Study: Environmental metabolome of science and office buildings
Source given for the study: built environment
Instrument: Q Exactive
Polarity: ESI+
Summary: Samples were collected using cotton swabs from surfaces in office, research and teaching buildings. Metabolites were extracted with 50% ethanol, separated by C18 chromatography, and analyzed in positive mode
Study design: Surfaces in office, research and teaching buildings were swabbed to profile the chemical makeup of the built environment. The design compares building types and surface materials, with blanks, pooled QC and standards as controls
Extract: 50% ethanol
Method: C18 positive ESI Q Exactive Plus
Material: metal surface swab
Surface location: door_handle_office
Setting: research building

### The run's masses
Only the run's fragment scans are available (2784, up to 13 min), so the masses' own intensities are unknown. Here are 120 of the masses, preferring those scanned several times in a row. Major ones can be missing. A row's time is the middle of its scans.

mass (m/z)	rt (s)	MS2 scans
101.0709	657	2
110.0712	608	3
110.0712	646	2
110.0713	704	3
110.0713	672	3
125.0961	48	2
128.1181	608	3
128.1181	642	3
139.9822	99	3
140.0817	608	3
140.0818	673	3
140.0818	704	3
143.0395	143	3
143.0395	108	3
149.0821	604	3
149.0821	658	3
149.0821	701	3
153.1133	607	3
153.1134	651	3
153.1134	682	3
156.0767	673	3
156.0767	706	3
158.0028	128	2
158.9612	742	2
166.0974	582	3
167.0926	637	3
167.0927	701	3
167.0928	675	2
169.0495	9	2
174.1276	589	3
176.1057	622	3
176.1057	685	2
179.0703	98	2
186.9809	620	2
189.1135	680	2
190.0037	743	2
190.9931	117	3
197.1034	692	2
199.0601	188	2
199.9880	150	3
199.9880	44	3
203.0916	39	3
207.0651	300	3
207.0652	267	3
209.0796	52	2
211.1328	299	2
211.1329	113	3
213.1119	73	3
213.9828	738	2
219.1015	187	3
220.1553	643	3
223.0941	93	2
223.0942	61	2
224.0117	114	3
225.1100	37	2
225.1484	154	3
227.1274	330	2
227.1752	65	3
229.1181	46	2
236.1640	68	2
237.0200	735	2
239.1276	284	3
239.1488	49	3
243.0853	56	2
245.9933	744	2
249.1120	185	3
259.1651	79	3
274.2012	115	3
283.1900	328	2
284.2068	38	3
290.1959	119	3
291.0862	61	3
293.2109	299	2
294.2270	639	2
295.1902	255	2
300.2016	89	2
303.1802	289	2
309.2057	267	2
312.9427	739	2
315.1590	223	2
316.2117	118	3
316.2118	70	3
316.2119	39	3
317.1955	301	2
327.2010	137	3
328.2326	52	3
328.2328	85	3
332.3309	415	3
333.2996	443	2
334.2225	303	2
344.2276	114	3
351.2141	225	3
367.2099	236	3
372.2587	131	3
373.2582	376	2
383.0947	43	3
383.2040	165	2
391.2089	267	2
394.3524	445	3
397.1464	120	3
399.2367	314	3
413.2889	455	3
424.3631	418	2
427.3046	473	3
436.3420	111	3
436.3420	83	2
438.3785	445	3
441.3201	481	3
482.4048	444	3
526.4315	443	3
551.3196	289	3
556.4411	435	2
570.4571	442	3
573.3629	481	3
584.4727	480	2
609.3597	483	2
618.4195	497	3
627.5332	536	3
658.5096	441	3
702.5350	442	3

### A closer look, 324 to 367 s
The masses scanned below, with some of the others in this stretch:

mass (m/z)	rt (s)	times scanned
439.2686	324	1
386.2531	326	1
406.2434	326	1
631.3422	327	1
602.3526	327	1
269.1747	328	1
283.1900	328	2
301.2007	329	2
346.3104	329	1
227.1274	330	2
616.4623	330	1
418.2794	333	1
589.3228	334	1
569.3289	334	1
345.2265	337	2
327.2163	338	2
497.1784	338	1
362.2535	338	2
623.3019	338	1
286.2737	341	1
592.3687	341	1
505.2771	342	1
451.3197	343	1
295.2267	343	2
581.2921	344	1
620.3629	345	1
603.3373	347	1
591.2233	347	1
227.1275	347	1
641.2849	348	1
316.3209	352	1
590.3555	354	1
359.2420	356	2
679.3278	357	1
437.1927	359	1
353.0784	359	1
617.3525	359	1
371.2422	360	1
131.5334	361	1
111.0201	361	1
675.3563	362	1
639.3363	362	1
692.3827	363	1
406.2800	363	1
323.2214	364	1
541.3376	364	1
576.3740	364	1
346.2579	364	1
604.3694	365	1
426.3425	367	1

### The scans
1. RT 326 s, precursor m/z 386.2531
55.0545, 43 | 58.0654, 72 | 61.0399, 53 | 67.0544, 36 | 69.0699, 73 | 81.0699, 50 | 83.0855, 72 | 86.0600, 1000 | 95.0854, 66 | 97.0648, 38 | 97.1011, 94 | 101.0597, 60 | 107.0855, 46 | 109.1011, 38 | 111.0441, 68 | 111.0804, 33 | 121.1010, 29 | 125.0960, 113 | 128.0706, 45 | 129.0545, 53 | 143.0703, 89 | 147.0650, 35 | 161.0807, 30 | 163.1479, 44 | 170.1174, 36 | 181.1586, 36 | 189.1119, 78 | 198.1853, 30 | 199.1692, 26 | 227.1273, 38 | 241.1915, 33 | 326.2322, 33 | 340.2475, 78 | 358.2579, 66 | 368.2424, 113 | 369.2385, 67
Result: C20H36NO6+; most likely C20H35NO6 as [M+H]+. No structure assigned. Estimated probability 0.84.
Annotated peaks:
  55.0545 C4H7+
  58.0654 C3H8N+
  69.0699 C5H9+
  81.0699 C6H9+
  83.0855 C6H11+
  86.0600 C4H8NO+
  95.0854 C7H11+
  97.1011 C7H13+
  101.0597 C5H9O2+
  107.0855 C8H11+
  111.0441 C6H7O2+
  125.0960 C8H13O+
  128.0706 C6H10NO2+
  129.0545 C6H9O3+
  143.0703 C7H11O3+
  163.1479 C12H19+
  189.1119 C9H17O4+ (loss of C11H19NO2)
  340.2475 C19H34NO4+ (loss of CH2O2)
  358.2579 C19H36NO5+ (loss of CO)
  368.2424 C20H34NO5+ (loss of H2O)

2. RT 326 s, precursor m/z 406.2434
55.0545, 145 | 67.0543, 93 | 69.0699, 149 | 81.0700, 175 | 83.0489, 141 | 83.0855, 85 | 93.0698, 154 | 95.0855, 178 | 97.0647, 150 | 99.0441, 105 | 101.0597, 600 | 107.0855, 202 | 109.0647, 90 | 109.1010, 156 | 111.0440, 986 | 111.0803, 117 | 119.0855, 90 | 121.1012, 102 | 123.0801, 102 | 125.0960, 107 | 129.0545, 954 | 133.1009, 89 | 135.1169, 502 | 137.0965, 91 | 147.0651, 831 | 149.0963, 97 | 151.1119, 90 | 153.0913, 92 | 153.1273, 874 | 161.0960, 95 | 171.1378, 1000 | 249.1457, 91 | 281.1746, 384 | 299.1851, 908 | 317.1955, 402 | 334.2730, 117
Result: C19H36NO8+; most likely C19H32O8 as [M+NH4]+. No structure assigned. Estimated probability 0.96.
Annotated peaks:
  55.0545 C4H7+
  67.0543 C5H7+
  69.0699 C5H9+
  81.0700 C6H9+
  83.0489 C5H7O+
  83.0855 C6H11+
  93.0698 C7H9+
  95.0855 C7H11+
  97.0647 C6H9O+
  99.0441 C5H7O2+
  101.0597 C5H9O2+
  107.0855 C8H11+
  109.0647 C7H9O+
  109.1010 C8H13+
  111.0440 C6H7O2+
  111.0803 C7H11O+
  119.0855 C9H11+
  121.1012 C9H13+
  123.0801 C8H11O+
  125.0960 C8H13O+
  129.0545 C6H9O3+
  133.1009 C10H13+
  135.1169 C10H15+
  137.0965 C9H13O+
  147.0651 C6H11O4+
  149.0963 C10H13O+
  151.1119 C10H15O+
  153.0913 C9H13O2+
  153.1273 C10H17O+
  161.0960 C11H13O+
  171.1378 C10H19O2+
  281.1746 C16H25O4+
  299.1851 C16H27O5+ (loss of C3H9NO3)
  317.1955 C16H29O6+ (loss of C3H7NO2)

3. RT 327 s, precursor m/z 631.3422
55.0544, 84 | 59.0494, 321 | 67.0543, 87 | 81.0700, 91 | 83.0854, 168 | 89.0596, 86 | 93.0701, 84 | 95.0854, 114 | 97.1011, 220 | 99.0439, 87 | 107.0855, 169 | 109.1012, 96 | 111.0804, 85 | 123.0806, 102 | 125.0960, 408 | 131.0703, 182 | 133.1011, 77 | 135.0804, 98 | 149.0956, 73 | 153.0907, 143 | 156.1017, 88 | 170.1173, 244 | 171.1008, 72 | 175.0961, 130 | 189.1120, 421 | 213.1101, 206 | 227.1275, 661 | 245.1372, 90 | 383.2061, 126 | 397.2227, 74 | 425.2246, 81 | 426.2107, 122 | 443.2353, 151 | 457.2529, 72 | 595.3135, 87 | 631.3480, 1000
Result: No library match. Formula candidates: C30H51N2O12+ 0.36. Fragments with one fitting formula: 170.1173 C9H16NO2+, 156.1017 C8H14NO2+, 149.0956 C10H13O+, 135.0804 C9H11O+, 133.1011 C10H13+, 131.0703 C6H11O3+, 125.0960 C8H13O+, 123.0806 C8H11O+, 111.0804 C7H11O+, 109.1012 C8H13+, 107.0855 C8H11+, 99.0439 C5H7O2+, 97.1011 C7H13+, 95.0854 C7H11+, 93.0701 C7H9+, 89.0596 C4H9O2+, 83.0854 C6H11+, 81.0700 C6H9+, 67.0543 C5H7+, 59.0494 C3H7O+, 55.0544 C4H7+.

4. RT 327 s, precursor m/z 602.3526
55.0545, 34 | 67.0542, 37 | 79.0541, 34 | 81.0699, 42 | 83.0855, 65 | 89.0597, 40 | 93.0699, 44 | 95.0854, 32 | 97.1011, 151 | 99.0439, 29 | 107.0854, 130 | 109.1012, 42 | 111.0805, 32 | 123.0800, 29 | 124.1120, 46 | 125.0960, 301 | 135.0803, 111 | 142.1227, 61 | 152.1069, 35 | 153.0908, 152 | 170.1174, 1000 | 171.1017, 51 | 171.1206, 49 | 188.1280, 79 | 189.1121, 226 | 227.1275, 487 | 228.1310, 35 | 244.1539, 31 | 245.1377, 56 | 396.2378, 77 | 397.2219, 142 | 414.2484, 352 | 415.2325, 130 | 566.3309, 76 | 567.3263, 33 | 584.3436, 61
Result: Ion formula probably C30H52NO11+. Estimated probability 0.67.
Annotated peaks:
  81.0699 C6H9+
  83.0855 C6H11+
  89.0597 C4H9O2+
  93.0699 C7H9+
  97.1011 C7H13+
  107.0854 C8H11+
  109.1012 C8H13+
  124.1120 C8H14N+
  125.0960 C8H13O+
  135.0803 C9H11O+
  142.1227 C8H16NO+
  153.0908 C9H13O2+
  170.1174 C9H16NO2+
  171.1017 C9H15O3+
  188.1280 C9H18NO3+
  189.1121 C9H17O4+
  227.1275 C12H19O4+
  245.1377 C12H21O5+
  396.2378 C21H34NO6+
  397.2219 C21H33O7+
  414.2484 C21H36NO7+ (loss of C9H16O4)
  415.2325 C21H35O8+ (loss of C9H17NO3)
  566.3309 C30H48NO9+ (loss of 2 H2O)
  584.3436 C30H50NO10+ (loss of H2O)

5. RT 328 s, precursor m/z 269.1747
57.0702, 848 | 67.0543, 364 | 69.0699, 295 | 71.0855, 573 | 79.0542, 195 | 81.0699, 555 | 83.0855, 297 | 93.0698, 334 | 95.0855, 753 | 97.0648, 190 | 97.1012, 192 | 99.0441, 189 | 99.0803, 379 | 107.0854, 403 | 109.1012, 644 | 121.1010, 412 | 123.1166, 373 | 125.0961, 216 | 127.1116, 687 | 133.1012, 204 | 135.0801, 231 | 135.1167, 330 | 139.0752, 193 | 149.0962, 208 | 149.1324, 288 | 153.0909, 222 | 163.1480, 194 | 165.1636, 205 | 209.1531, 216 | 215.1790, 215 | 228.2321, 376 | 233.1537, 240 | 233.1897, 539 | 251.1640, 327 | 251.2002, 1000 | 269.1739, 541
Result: Ion formula C15H25O4+; adduct and structure open. Estimated probability 1.00.
Annotated peaks:
  57.0702 C4H9+
  67.0543 C5H7+
  69.0699 C5H9+
  71.0855 C5H11+ (loss of C10H14O4)
  79.0542 C6H7+ (loss of C9H18O4)
  81.0699 C6H9+ (loss of C9H16O4)
  83.0855 C6H11+ (loss of C9H14O4)
  93.0698 C7H9+ (loss of C8H16O4)
  95.0855 C7H11+ (loss of C8H14O4)
  97.0648 C6H9O+ (loss of C9H16O3)
  97.1012 C7H13+ (loss of C8H12O4)
  99.0441 C5H7O2+ (loss of C10H18O2)
  99.0803 C6H11O+ (loss of C9H14O3)
  107.0854 C8H11+ (loss of C7H14O4)
  109.1012 C8H13+ (loss of C7H12O4)
  121.1010 C9H13+ (loss of C6H12O4)
  123.1166 C9H15+ (loss of C6H10O4)
  125.0961 C8H13O+ (loss of C7H12O3)
  127.1116 C8H15O+ (loss of C7H10O3)
  133.1012 C10H13+ (loss of C5H12O4)
  135.0801 C9H11O+ (loss of C6H14O3)
  135.1167 C10H15+ (loss of C5H10O4)
  139.0752 C8H11O2+ (loss of C7H14O2)
  149.0962 C10H13O+ (loss of C5H12O3)
  149.1324 C11H17+ (loss of C4H8O4)
  153.0909 C9H13O2+ (loss of C6H12O2)
  163.1480 C12H19+ (loss of C3H6O4)
  165.1636 C12H21+ (loss of C3H4O4)
  209.1531 C13H21O2+ (loss of C2H4O2)
  233.1537 C15H21O2+ (loss of 2 H2O)
  251.1640 C15H23O3+ (loss of H2O)
  269.1739 precursor

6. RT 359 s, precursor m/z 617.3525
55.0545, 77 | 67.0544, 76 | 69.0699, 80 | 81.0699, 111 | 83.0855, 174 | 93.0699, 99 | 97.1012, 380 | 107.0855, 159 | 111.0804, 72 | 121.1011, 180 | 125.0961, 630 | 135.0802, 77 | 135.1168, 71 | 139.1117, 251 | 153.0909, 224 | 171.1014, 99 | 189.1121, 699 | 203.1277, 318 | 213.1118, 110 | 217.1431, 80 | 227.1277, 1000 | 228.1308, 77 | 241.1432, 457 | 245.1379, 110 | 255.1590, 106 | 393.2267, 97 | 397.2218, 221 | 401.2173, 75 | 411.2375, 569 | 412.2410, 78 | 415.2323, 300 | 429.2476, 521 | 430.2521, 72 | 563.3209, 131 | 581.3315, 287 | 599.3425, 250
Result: Ion formula probably C31H53O12+.
Annotated peaks:
  55.0545 C4H7+
  67.0544 C5H7+
  69.0699 C5H9+
  81.0699 C6H9+
  83.0855 C6H11+
  93.0699 C7H9+
  97.1012 C7H13+
  107.0855 C8H11+
  111.0804 C7H11O+
  121.1011 C9H13+
  125.0961 C8H13O+
  135.0802 C9H11O+
  135.1168 C10H15+
  139.1117 C9H15O+
  153.0909 C9H13O2+
  171.1014 C9H15O3+
  189.1121 C9H17O4+
  203.1277 C10H19O4+
  213.1118 C11H17O4+
  217.1431 C11H21O4+
  227.1277 C12H19O4+
  241.1432 C13H21O4+
  245.1379 C12H21O5+
  255.1590 C14H23O4+
  393.2267 C22H33O6+
  397.2218 C21H33O7+
  401.2173 C20H33O8+
  411.2375 C22H35O7+
  415.2323 C21H35O8+
  429.2476 C22H37O8+ (loss of C9H16O4)
  563.3209 C31H47O9+ (loss of 3 H2O)
  581.3315 C31H49O10+ (loss of 2 H2O)
  599.3425 C31H51O11+ (loss of H2O)

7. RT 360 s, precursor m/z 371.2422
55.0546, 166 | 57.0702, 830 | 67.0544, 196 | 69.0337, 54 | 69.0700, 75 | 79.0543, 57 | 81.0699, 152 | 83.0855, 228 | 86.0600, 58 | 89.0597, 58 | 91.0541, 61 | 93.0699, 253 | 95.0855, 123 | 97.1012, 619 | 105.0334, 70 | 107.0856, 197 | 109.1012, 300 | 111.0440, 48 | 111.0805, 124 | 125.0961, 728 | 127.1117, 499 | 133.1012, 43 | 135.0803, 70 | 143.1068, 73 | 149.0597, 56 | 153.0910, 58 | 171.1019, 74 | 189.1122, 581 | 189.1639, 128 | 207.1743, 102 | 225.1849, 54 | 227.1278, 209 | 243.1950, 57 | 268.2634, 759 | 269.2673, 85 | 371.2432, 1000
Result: Ion formula probably C20H35O6+. Estimated probability 0.88.
Annotated peaks:
  55.0546 C4H7+
  57.0702 C4H9+
  67.0544 C5H7+
  69.0337 C4H5O+
  69.0700 C5H9+
  79.0543 C6H7+
  81.0699 C6H9+
  83.0855 C6H11+
  89.0597 C4H9O2+
  91.0541 C7H7+
  93.0699 C7H9+
  95.0855 C7H11+
  97.1012 C7H13+
  105.0334 C7H5O+
  107.0856 C8H11+
  109.1012 C8H13+
  111.0440 C6H7O2+
  111.0805 C7H11O+
  125.0961 C8H13O+
  127.1117 C8H15O+
  133.1012 C10H13+
  135.0803 C9H11O+
  143.1068 C8H15O2+
  149.0597 C9H9O2+
  153.0910 C9H13O2+
  171.1019 C9H15O3+
  189.1122 C9H17O4+ (loss of C11H18O2)
  189.1639 C14H21+ (loss of C6H14O6)
  207.1743 C14H23O+ (loss of C6H12O5)
  225.1849 C14H25O2+ (loss of C6H10O4)
  227.1278 C12H19O4+ (loss of C8H16O2)
  243.1950 C14H27O3+ (loss of C6H8O3)
  371.2432 precursor

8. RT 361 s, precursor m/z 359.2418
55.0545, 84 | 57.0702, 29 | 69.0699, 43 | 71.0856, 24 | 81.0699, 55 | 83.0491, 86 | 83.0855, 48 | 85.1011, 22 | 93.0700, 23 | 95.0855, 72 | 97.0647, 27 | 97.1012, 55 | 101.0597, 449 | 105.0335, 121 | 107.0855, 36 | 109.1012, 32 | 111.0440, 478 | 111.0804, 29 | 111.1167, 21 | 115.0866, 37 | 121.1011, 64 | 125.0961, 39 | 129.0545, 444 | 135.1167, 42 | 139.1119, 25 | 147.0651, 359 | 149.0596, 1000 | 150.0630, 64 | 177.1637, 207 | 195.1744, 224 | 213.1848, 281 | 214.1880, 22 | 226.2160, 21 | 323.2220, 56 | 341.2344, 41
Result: C19H35O6+; most likely C19H34O6 as [M+H]+. No structure assigned. Estimated probability 0.82.
Annotated peaks:
  55.0545 C4H7+
  69.0699 C5H9+
  81.0699 C6H9+
  83.0491 C5H7O+
  83.0855 C6H11+
  95.0855 C7H11+
  97.1012 C7H13+
  101.0597 C5H9O2+
  105.0335 C7H5O+
  111.0440 C6H7O2+
  121.1011 C9H13+
  129.0545 C6H9O3+
  135.1167 C10H15+
  147.0651 C6H11O4+
  149.0596 C9H9O2+
  177.1637 C13H21+ (loss of C6H14O6)
  195.1744 C13H23O+ (loss of C6H12O5)
  213.1848 C13H25O2+ (loss of C6H10O4)
  323.2220 C19H31O4+ (loss of 2 H2O)

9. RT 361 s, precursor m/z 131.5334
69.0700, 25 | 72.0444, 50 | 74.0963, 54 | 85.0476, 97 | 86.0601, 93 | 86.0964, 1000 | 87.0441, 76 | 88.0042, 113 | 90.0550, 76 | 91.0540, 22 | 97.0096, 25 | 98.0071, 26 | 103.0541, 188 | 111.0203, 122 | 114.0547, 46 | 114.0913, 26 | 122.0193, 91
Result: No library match. No confident formula.

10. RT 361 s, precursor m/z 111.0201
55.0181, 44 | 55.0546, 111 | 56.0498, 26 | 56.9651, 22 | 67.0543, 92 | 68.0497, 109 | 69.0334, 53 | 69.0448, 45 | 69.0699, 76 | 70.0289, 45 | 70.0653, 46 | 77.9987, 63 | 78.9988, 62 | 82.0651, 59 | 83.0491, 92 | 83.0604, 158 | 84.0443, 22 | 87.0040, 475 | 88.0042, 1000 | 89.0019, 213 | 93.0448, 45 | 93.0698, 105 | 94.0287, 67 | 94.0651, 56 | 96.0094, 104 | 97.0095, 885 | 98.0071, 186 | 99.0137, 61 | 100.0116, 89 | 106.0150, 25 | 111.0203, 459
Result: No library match. No confident formula.

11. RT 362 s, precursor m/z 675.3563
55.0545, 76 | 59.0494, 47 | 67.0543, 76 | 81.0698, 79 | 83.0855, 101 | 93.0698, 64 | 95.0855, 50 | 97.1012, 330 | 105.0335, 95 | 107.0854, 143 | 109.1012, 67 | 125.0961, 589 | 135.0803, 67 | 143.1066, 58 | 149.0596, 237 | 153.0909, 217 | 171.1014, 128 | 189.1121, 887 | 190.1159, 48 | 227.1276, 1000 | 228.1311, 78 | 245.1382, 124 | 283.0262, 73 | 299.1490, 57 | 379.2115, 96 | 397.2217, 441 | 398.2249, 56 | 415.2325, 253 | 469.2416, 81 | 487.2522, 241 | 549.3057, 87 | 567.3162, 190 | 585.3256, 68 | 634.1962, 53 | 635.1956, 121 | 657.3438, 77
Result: Ion formula probably C33H55O14+. This ion alone may not settle the call. Estimated probability 0.58.
Annotated peaks:
  55.0545 C4H7+
  59.0494 C3H7O+
  67.0543 C5H7+
  81.0698 C6H9+
  83.0855 C6H11+
  93.0698 C7H9+
  95.0855 C7H11+
  97.1012 C7H13+
  105.0335 C7H5O+
  107.0854 C8H11+
  109.1012 C8H13+
  125.0961 C8H13O+
  135.0803 C9H11O+
  143.1066 C8H15O2+
  149.0596 C9H9O2+
  153.0909 C9H13O2+
  171.1014 C9H15O3+
  189.1121 C9H17O4+
  227.1276 C12H19O4+
  245.1382 C12H21O5+
  299.1490 C15H23O6+
  379.2115 C21H31O6+
  397.2217 C21H33O7+
  415.2325 C21H35O8+
  469.2416 C24H37O9+
  487.2522 C24H39O10+ (loss of C9H16O4)
  549.3057 C30H45O9+
  567.3162 C30H47O10+ (loss of C3H8O4)
  585.3256 C30H49O11+ (loss of C3H6O3)

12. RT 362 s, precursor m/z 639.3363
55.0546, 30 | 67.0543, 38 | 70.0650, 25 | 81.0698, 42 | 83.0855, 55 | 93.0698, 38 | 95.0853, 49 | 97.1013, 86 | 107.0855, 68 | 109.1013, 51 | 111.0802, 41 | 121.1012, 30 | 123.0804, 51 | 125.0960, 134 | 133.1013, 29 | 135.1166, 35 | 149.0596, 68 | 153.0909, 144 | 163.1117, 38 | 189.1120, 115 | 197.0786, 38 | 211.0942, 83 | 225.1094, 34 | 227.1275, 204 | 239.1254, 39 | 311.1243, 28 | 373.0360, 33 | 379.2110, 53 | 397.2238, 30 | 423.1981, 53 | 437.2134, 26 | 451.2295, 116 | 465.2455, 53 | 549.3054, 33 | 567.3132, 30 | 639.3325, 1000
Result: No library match. No confident formula. Fragments with one fitting formula: 163.1117 C11H15O+, 153.0909 C9H13O2+, 135.1166 C10H15+, 133.1013 C10H13+, 125.0960 C8H13O+, 123.0804 C8H11O+, 121.1012 C9H13+, 111.0802 C7H11O+, 109.1013 C8H13+, 107.0855 C8H11+, 97.1013 C7H13+, 95.0853 C7H11+, 93.0698 C7H9+, 83.0855 C6H11+, 81.0698 C6H9+, 70.0650 C4H8N+, 67.0543 C5H7+, 55.0546 C4H7+.

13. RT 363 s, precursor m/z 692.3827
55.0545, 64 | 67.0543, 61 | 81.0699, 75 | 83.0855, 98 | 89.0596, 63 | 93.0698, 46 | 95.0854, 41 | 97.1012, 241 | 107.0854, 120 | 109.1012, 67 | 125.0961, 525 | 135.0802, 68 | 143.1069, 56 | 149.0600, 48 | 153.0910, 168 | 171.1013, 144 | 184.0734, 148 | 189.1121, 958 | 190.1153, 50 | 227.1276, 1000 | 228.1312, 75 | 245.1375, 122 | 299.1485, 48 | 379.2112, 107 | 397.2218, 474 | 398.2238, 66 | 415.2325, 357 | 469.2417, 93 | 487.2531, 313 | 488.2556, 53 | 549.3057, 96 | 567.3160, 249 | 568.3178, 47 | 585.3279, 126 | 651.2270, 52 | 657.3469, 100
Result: C33H58NO14+; most likely C33H54O14 as [M+NH4]+. No structure assigned. Estimated probability 0.77.
Annotated peaks:
  55.0545 C4H7+
  67.0543 C5H7+
  81.0699 C6H9+
  83.0855 C6H11+
  89.0596 C4H9O2+
  93.0698 C7H9+
  95.0854 C7H11+
  97.1012 C7H13+
  107.0854 C8H11+
  109.1012 C8H13+
  125.0961 C8H13O+
  135.0802 C9H11O+
  143.1069 C8H15O2+
  149.0600 C9H9O2+
  153.0910 C9H13O2+
  171.1013 C9H15O3+
  189.1121 C9H17O4+
  227.1276 C12H19O4+
  245.1375 C12H21O5+
  299.1485 C15H23O6+
  379.2112 C21H31O6+
  397.2218 C21H33O7+
  415.2325 C21H35O8+
  469.2417 C24H37O9+
  487.2531 C24H39O10+
  549.3057 C30H45O9+
  567.3160 C30H47O10+
  585.3279 C30H49O11+ (loss of C3H9NO3)
  657.3469 C33H53O13+ (loss of H2O + NH3)

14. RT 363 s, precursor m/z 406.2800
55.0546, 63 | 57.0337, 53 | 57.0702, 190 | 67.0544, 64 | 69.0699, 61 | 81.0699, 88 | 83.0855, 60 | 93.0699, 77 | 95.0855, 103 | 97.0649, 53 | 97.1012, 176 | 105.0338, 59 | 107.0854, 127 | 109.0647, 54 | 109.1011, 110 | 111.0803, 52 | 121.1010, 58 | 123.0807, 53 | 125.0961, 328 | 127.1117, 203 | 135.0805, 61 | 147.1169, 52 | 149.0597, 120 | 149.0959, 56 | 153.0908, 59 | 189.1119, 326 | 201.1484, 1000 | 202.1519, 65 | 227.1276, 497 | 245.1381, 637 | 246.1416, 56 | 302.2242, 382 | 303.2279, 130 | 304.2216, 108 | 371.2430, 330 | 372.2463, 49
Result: Ion formula probably C20H40NO7+.
Annotated peaks:
  55.0546 C4H7+
  57.0337 C3H5O+
  57.0702 C4H9+
  67.0544 C5H7+
  69.0699 C5H9+
  81.0699 C6H9+
  83.0855 C6H11+
  93.0699 C7H9+
  95.0855 C7H11+
  97.0649 C6H9O+
  97.1012 C7H13+
  105.0338 C7H5O+
  107.0854 C8H11+
  109.0647 C7H9O+
  109.1011 C8H13+
  111.0803 C7H11O+
  121.1010 C9H13+
  123.0807 C8H11O+
  125.0961 C8H13O+
  127.1117 C8H15O+
  135.0805 C9H11O+
  147.1169 C11H15+
  149.0597 C9H9O2+
  149.0959 C10H13O+
  153.0908 C9H13O2+
  189.1119 C9H17O4+
  201.1484 C11H21O3+
  245.1381 C12H21O5+ (loss of C8H19NO2)
  371.2430 C20H35O6+ (loss of H2O + NH3)

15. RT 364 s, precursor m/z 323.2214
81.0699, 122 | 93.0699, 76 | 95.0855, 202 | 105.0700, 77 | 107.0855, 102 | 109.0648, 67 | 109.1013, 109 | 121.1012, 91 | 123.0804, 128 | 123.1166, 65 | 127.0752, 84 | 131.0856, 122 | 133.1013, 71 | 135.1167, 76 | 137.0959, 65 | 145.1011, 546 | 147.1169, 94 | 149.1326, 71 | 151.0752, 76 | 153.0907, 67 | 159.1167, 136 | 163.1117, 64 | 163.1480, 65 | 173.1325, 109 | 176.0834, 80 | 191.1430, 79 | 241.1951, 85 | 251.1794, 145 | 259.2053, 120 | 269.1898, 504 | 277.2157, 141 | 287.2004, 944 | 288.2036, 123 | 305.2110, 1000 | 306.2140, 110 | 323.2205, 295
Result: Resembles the [M+H-2H2O]+ spectrum of FA 18:2;O3 (m/z 293.2111); the precursor differs by +CH2O. (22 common, 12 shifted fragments) Ion formula C19H31O4+. Treat the relationship as a lead only.
Annotated peaks:
  81.0699 C6H9+
  93.0699 C7H9+
  95.0855 C7H11+
  105.0700 C8H9+
  107.0855 C8H11+
  109.0648 C7H9O+
  109.1013 C8H13+
  121.1012 C9H13+
  123.0804 C8H11O+
  123.1166 C9H15+
  127.0752 C7H11O2+ (loss of C12H20O2)
  131.0856 C10H11+ (loss of C9H20O4)
  133.1013 C10H13+ (loss of C9H18O4)
  135.1167 C10H15+ (loss of C9H16O4)
  137.0959 C9H13O+ (loss of C10H18O3)
  145.1011 C11H13+ (loss of C8H18O4)
  147.1169 C11H15+ (loss of C8H16O4)
  149.1326 C11H17+ (loss of C8H14O4)
  151.0752 C9H11O2+ (loss of C10H20O2)
  153.0907 C9H13O2+ (loss of C10H18O2)
  159.1167 C12H15+ (loss of C7H16O4)
  163.1117 C11H15O+ (loss of C8H16O3)
  173.1325 C13H17+ (loss of C6H14O4)
  191.1430 C13H19O+ (loss of C6H12O3)
  259.2053 C18H27O+ (loss of CH2O2 + H2O)
  269.1898 C19H25O+ (loss of 3 H2O)
  277.2157 C18H29O2+ (loss of CH2O2)
  287.2004 C19H27O2+ (loss of 2 H2O)
  305.2110 C19H29O3+ (loss of H2O)
  323.2205 precursor

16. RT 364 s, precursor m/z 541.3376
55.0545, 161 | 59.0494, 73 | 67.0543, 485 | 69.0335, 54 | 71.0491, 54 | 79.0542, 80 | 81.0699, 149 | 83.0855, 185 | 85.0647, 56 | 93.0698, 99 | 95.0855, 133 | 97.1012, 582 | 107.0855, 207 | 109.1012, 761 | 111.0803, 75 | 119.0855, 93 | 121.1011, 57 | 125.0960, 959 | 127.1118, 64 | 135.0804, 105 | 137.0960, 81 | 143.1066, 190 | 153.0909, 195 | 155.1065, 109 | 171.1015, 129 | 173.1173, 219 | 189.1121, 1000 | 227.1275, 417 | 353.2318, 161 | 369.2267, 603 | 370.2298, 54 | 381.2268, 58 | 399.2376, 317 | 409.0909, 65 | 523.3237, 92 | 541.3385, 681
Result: Ion formula probably C29H49O9+. A better scan would help confirm this. Estimated probability 0.74.
Annotated peaks:
  55.0545 C4H7+
  59.0494 C3H7O+
  67.0543 C5H7+
  69.0335 C4H5O+
  71.0491 C4H7O+
  79.0542 C6H7+
  81.0699 C6H9+
  83.0855 C6H11+
  85.0647 C5H9O+
  93.0698 C7H9+
  95.0855 C7H11+
  97.1012 C7H13+
  107.0855 C8H11+
  109.1012 C8H13+
  111.0803 C7H11O+
  119.0855 C9H11+
  121.1011 C9H13+
  125.0960 C8H13O+
  127.1118 C8H15O+
  135.0804 C9H11O+
  137.0960 C9H13O+
  143.1066 C8H15O2+
  153.0909 C9H13O2+
  155.1065 C9H15O2+
  171.1015 C9H15O3+
  173.1173 C9H17O3+
  189.1121 C9H17O4+
  227.1275 C12H19O4+
  353.2318 C20H33O5+ (loss of C9H16O4)
  369.2267 C20H33O6+ (loss of C9H16O3)
  381.2268 C21H33O6+ (loss of C8H16O3)
  399.2376 C21H35O7+ (loss of C8H14O2)
  541.3385 precursor

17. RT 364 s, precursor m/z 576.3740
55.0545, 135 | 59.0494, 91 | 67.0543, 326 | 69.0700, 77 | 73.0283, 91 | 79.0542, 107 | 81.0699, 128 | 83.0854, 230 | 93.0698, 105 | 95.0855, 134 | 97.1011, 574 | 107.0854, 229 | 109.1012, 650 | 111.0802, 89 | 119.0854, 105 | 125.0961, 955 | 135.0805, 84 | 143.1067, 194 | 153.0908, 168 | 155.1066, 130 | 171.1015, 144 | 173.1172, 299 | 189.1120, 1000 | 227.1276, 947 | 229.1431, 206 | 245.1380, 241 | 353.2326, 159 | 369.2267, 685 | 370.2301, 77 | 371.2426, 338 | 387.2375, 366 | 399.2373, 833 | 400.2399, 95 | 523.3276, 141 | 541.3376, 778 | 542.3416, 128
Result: Ion formula probably C29H54NO10+.
Annotated peaks:
  55.0545 C4H7+
  59.0494 C3H7O+
  67.0543 C5H7+
  69.0700 C5H9+
  73.0283 C3H5O2+
  79.0542 C6H7+
  81.0699 C6H9+
  83.0854 C6H11+
  93.0698 C7H9+
  95.0855 C7H11+
  97.1011 C7H13+
  107.0854 C8H11+
  109.1012 C8H13+
  111.0802 C7H11O+
  119.0854 C9H11+
  125.0961 C8H13O+
  135.0805 C9H11O+
  143.1067 C8H15O2+
  153.0908 C9H13O2+
  155.1066 C9H15O2+
  171.1015 C9H15O3+
  173.1172 C9H17O3+
  189.1120 C9H17O4+
  227.1276 C12H19O4+
  229.1431 C12H21O4+
  245.1380 C12H21O5+
  353.2326 C20H33O5+
  369.2267 C20H33O6+
  371.2426 C20H35O6+
  387.2375 C20H35O7+ (loss of C9H19NO3)
  399.2373 C21H35O7+ (loss of C8H19NO3)
  523.3276 C29H47O8+ (loss of 2 H2O + NH3)
  541.3376 C29H49O9+ (loss of H2O + NH3)

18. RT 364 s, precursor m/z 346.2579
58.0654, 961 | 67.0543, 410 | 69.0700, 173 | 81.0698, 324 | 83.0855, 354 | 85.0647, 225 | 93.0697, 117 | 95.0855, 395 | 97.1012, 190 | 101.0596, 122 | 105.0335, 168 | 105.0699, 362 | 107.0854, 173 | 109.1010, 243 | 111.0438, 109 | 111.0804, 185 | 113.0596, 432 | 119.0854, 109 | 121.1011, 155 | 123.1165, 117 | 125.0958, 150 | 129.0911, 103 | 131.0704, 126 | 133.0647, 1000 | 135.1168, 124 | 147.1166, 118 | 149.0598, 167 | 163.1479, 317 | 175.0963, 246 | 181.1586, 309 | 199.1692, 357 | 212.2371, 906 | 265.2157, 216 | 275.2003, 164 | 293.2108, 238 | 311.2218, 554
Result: Ion formula probably C18H36NO5+. A better scan would help confirm this. Estimated probability 0.63.
Annotated peaks:
  58.0654 C3H8N+
  67.0543 C5H7+
  69.0700 C5H9+
  81.0698 C6H9+
  83.0855 C6H11+
  85.0647 C5H9O+
  93.0697 C7H9+
  95.0855 C7H11+
  97.1012 C7H13+
  101.0596 C5H9O2+
  105.0335 C7H5O+
  105.0699 C8H9+
  107.0854 C8H11+
  109.1010 C8H13+
  111.0438 C6H7O2+
  111.0804 C7H11O+
  113.0596 C6H9O2+
  119.0854 C9H11+
  121.1011 C9H13+
  123.1165 C9H15+
  125.0958 C8H13O+
  129.0911 C7H13O2+
  131.0704 C6H11O3+
  133.0647 C9H9O+
  135.1168 C10H15+
  147.1166 C11H15+
  149.0598 C9H9O2+
  163.1479 C12H19+
  175.0963 C8H15O4+ (loss of C10H21NO)
  181.1586 C12H21O+ (loss of C6H15NO4)
  199.1692 C12H23O2+ (loss of C6H13NO3)
  212.2371 C14H30N+ (loss of C4H6O5)
  265.2157 C17H29O2+
  275.2003 C18H27O2+
  293.2108 C18H29O3+ (loss of 2 H2O + NH3)
  311.2218 C18H31O4+ (loss of H2O + NH3)

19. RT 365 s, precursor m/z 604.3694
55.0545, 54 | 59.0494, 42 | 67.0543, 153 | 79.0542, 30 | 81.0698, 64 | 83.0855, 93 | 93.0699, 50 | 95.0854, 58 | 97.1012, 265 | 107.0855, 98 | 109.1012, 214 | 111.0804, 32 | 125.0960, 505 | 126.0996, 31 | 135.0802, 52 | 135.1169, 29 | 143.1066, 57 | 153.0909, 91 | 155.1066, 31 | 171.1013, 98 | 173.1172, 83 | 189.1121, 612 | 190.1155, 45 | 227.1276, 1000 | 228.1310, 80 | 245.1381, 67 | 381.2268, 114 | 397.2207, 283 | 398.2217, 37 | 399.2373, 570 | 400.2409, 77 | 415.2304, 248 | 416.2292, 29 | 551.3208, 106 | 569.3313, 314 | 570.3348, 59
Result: Ion formula probably C30H54NO11+.
Annotated peaks:
  55.0545 C4H7+
  59.0494 C3H7O+
  67.0543 C5H7+
  81.0698 C6H9+
  83.0855 C6H11+
  93.0699 C7H9+
  95.0854 C7H11+
  97.1012 C7H13+
  107.0855 C8H11+
  109.1012 C8H13+
  125.0960 C8H13O+
  135.0802 C9H11O+
  143.1066 C8H15O2+
  153.0909 C9H13O2+
  171.1013 C9H15O3+
  173.1172 C9H17O3+
  189.1121 C9H17O4+
  227.1276 C12H19O4+
  245.1381 C12H21O5+
  381.2268 C21H33O6+
  397.2207 C21H33O7+
  399.2373 C21H35O7+
  551.3208 C30H47O9+ (loss of 2 H2O + NH3)
  569.3313 C30H49O10+ (loss of H2O + NH3)

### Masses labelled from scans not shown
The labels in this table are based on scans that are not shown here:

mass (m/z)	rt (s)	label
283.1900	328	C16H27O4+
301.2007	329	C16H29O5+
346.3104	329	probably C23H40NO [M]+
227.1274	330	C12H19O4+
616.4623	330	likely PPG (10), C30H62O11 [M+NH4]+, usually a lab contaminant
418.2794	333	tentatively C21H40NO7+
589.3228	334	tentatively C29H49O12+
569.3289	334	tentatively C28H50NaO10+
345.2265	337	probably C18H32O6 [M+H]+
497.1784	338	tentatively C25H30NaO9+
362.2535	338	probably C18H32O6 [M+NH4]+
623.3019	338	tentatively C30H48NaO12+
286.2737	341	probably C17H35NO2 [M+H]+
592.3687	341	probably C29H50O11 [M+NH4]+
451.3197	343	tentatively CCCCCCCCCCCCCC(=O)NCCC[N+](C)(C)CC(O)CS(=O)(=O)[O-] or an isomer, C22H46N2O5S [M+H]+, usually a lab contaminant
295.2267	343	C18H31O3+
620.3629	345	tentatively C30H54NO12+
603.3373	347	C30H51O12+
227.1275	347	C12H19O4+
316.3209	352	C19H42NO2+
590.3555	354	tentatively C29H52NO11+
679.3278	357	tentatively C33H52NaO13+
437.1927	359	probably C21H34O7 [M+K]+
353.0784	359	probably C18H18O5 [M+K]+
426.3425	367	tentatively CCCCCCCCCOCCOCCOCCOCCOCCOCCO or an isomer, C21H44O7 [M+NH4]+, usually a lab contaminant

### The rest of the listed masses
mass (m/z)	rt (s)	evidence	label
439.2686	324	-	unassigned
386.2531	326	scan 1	probably C20H35NO6 [M+H]+
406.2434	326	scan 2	probably C19H32O8 [M+NH4]+
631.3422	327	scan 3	unassigned
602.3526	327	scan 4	tentatively C30H52NO11+
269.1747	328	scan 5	C15H25O4+
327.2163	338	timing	probably [M+H-H2O]+ of the molecule that gives 345.2265 (C18H32O6)
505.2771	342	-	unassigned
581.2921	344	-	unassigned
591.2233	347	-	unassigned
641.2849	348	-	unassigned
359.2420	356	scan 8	probably C19H34O6 [M+H]+
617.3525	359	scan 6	tentatively C31H53O12+
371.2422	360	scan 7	tentatively C20H35O6+
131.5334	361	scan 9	unassigned
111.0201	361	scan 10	unassigned
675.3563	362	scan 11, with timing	probably [M+H]+ of the molecule that gives 692.3827 (C33H54O14)
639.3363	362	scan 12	unassigned
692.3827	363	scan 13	probably C33H54O14 [M+NH4]+
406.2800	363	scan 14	tentatively C20H40NO7+
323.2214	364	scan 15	C19H31O4+
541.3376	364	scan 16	tentatively C29H49O9+
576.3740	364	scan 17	tentatively C29H54NO10+
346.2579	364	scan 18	tentatively C18H36NO5+
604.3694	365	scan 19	tentatively C30H54NO11+

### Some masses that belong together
- At 337 s, 2 masses probably come from one molecule, C18H32O6: 345.2265 [M+H]+ and 327.2163 [M+H-H2O]+.
- At 363 s, 2 masses probably come from one molecule, C33H54O14: 692.3827 [M+NH4]+ and 675.3563 [M+H]+.